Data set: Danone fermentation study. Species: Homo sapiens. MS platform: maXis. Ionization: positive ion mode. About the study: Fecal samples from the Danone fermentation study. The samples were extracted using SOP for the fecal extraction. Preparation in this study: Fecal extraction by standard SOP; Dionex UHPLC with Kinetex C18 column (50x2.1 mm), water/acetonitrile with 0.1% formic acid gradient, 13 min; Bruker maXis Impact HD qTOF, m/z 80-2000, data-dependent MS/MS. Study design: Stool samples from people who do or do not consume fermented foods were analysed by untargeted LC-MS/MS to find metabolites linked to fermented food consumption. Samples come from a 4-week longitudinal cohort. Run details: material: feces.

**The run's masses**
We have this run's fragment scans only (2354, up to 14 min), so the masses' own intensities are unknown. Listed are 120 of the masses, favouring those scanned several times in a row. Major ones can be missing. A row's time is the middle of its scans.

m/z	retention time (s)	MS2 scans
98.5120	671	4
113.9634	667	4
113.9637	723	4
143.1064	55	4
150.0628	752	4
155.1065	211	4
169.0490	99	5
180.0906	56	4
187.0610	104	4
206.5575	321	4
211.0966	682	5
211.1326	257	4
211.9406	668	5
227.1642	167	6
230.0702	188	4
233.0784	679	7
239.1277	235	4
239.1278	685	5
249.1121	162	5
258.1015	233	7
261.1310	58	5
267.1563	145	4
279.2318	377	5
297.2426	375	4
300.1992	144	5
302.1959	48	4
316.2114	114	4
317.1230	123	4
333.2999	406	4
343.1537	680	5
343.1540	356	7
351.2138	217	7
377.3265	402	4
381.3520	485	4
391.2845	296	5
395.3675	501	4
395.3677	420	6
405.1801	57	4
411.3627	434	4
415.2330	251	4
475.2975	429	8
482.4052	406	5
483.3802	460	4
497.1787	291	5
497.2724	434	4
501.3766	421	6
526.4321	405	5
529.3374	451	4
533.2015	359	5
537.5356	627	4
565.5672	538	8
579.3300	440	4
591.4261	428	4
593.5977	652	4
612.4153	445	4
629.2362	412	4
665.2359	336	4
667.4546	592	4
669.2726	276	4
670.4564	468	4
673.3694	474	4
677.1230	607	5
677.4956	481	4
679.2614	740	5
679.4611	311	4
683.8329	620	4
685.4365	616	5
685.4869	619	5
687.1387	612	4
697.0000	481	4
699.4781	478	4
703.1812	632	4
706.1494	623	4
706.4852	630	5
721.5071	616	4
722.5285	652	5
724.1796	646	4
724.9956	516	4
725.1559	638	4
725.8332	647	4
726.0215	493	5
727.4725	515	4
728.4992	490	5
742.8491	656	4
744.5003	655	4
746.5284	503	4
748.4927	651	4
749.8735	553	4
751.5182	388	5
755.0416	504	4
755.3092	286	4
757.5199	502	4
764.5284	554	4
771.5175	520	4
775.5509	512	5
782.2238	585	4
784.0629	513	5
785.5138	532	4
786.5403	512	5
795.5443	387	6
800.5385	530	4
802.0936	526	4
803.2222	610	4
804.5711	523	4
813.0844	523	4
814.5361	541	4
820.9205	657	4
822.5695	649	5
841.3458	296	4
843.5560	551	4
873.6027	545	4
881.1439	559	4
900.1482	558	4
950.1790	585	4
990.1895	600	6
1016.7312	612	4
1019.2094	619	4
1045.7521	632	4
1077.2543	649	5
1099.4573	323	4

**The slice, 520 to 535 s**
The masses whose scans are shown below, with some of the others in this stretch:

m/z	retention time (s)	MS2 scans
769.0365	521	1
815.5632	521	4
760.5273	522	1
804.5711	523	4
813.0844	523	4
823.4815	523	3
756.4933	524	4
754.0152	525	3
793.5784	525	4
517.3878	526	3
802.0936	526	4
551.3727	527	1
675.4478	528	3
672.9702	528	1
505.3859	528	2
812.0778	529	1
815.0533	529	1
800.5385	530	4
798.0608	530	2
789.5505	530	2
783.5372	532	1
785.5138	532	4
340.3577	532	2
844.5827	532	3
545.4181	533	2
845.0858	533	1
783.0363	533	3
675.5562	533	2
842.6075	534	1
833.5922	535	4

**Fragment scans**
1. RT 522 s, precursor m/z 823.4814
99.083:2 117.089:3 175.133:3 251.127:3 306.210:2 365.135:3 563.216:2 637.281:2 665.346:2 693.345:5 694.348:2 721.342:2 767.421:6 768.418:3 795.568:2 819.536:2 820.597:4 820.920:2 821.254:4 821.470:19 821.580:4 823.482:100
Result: Precursor loses C4H8 to 767.421. Tentative composition C42H72NaO14+. A better scan would help confirm this.

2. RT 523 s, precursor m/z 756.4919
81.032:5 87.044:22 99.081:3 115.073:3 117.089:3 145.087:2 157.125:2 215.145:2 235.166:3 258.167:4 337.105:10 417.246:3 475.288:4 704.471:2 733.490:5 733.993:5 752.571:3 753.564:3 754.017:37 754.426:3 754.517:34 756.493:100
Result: Tentative composition C40H70NO12+. A better scan would help confirm this.

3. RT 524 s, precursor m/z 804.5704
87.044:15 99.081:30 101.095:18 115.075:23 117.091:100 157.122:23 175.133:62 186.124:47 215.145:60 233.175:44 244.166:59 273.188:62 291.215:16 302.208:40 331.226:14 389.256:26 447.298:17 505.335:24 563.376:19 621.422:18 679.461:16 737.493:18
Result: By mass alone: 99.081 C6H11O+, 87.044 C4H7O2+.

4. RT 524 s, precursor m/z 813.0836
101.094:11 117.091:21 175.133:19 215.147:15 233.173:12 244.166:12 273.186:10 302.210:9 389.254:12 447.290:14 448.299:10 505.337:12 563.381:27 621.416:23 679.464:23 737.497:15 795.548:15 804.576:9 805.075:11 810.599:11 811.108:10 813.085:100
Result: By mass alone: 117.091 C6H13O2+.

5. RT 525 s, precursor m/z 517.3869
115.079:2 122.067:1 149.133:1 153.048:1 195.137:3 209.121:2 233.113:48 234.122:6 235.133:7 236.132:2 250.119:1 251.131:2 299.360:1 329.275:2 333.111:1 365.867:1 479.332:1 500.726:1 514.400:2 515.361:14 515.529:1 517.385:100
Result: Tentative composition C30H54NaO5+. Another ion of the same compound would help confirm this.

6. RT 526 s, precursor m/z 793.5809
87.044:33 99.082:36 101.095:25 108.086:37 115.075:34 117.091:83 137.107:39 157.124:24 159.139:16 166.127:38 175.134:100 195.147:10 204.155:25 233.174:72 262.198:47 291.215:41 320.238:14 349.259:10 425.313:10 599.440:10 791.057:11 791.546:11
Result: By mass alone: 137.107 C8H13N2+, 117.091 C6H13O2+, 87.044 C4H7O2+.

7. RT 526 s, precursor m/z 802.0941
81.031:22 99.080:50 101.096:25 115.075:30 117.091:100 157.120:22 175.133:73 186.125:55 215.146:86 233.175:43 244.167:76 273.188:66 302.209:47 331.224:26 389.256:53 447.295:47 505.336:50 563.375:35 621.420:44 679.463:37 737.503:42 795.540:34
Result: By mass alone: 117.091 C6H13O2+.

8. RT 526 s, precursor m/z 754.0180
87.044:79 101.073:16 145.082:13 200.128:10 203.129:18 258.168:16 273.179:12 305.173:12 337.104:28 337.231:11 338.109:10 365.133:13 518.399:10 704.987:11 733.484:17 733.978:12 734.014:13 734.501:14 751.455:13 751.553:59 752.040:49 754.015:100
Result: Precursor loses HF to 734.014. By mass alone: 87.044 C4H7O2+.

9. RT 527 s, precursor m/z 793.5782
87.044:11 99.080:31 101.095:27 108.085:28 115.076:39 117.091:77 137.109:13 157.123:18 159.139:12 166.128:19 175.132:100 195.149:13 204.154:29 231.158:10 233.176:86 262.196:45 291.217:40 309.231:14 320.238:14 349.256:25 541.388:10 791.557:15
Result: By mass alone: 157.123 C9H17O2+, 115.076 C6H11O2+, 87.044 C4H7O2+.

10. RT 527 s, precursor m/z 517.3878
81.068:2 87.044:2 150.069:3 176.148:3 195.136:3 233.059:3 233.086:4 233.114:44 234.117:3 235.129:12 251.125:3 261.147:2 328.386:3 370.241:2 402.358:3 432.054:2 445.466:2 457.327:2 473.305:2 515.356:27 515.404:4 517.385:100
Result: C30H54NaO5+; most likely C30H54O5 as [M+Na]+. No structure assigned. A better scan would help confirm this.

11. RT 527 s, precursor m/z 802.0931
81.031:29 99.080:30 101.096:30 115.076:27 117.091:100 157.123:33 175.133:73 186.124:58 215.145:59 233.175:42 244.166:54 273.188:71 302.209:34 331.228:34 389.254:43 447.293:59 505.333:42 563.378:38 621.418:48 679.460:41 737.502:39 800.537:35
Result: By mass alone: 157.123 C9H17O2+.

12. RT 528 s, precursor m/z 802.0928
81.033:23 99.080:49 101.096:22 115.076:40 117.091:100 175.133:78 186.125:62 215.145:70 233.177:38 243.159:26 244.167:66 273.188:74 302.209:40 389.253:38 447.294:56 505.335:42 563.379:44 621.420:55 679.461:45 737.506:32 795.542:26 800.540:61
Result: Unassigned.

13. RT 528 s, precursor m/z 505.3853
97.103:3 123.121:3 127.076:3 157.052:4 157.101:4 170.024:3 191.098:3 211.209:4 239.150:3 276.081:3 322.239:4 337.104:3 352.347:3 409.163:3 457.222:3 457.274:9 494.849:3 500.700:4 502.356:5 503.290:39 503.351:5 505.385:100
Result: By mass alone: 157.101 C12H13+, 127.076 C7H11O2+.

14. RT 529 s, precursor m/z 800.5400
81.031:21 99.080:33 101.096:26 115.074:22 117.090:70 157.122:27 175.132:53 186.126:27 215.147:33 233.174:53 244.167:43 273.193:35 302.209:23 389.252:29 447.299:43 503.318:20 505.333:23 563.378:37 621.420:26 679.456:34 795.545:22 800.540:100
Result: Tentative composition C43H79NO10P+. A better scan would help confirm this.

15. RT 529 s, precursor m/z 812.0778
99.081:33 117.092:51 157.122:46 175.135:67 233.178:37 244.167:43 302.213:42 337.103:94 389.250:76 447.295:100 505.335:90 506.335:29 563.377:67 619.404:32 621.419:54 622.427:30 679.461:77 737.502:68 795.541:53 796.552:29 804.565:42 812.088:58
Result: By mass alone: 117.092 C6H13O2+, 99.081 C6H11O+.

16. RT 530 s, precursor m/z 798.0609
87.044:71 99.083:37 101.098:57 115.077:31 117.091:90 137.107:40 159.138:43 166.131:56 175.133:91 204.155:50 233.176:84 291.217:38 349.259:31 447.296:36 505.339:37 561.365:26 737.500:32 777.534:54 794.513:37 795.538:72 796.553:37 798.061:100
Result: By mass alone: 137.107 C8H13N2+, 87.044 C4H7O2+.

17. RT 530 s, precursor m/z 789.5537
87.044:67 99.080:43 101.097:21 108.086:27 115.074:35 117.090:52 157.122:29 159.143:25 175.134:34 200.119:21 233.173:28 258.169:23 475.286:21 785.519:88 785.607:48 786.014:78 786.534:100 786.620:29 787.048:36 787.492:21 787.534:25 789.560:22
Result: By mass alone: 101.097 C6H13O+, 87.044 C4H7O2+.

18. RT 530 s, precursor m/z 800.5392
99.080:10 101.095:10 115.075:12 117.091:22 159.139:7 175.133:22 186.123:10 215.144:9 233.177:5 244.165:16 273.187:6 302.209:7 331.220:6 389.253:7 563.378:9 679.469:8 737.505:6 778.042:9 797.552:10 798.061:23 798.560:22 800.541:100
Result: Tentative composition C43H79NO10P+. A better scan would help confirm this.

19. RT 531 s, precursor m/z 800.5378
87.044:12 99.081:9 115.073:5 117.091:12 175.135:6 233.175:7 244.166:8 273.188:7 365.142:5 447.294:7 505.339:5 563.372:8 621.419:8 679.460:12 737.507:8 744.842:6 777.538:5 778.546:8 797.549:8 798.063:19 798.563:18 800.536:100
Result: By mass alone: 117.091 C6H13O2+, 99.081 C6H11O+, 87.044 C4H7O2+.

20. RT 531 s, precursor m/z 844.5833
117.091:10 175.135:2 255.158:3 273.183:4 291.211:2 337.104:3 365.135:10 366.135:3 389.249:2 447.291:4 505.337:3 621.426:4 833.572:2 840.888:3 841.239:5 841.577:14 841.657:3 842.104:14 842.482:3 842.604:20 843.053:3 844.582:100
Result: By mass alone: 117.091 C6H13O2+.

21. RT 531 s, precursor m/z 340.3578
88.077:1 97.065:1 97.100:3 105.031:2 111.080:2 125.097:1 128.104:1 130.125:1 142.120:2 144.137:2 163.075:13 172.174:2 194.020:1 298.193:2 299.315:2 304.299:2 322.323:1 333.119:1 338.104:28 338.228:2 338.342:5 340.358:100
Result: Tentative composition C22H46NO+.

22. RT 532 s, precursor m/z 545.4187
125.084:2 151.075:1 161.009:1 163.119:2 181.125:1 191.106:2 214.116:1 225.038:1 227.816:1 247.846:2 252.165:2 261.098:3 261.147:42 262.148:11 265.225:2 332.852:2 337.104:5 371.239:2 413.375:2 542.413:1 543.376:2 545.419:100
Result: Tentative composition C34H57O5+. A better scan would help confirm this.

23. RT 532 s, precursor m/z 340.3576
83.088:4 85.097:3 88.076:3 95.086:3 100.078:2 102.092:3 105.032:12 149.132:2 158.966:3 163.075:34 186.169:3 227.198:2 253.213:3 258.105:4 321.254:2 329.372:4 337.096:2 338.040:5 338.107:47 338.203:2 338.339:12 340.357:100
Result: By mass alone: 95.086 C7H11+, 88.076 C4H10NO+.

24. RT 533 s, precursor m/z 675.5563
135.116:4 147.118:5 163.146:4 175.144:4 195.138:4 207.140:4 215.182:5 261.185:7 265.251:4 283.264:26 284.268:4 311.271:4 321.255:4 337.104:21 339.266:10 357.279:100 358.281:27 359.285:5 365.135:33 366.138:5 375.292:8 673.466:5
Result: Tentative composition C42H75O6+.
Candidates for C42H74O6 [M+H]+, with the chance of each:
0.07 CCCCCCC(O)CCCCCCCCCCC(=O)OC1CCC2(C)C(CCC3C2CC(O)C2(C)C(C(C)CCC(=O)O)CCC32)C1 (in silico)
0.04 CCCCCCC(O)CCCCCCCCCCC(=O)OC1CCC2(C)C(C1)CC(O)C1C2CCC2(C)C(C(C)CCC(=O)O)CCC12 (in silico)
0.89 something else

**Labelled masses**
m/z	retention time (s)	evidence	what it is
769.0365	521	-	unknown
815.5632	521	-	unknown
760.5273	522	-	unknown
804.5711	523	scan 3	unknown
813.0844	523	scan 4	unknown
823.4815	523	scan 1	tentatively C42H72NaO14+
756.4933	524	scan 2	tentatively C40H70NO12+
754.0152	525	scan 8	unknown
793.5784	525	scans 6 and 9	unknown
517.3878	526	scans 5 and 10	probably C30H54O5 [M+Na]+
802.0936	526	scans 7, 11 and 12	unknown
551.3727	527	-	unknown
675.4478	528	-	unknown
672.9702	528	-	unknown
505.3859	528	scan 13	unknown
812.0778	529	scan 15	unknown
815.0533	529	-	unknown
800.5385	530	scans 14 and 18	tentatively C43H79NO10P+
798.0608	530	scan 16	unknown
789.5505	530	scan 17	unknown
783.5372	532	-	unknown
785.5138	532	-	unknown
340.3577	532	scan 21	tentatively C22H46NO+
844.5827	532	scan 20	unknown
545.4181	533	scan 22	tentatively C34H57O5+
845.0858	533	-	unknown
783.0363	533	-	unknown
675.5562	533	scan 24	tentatively C42H75O6+
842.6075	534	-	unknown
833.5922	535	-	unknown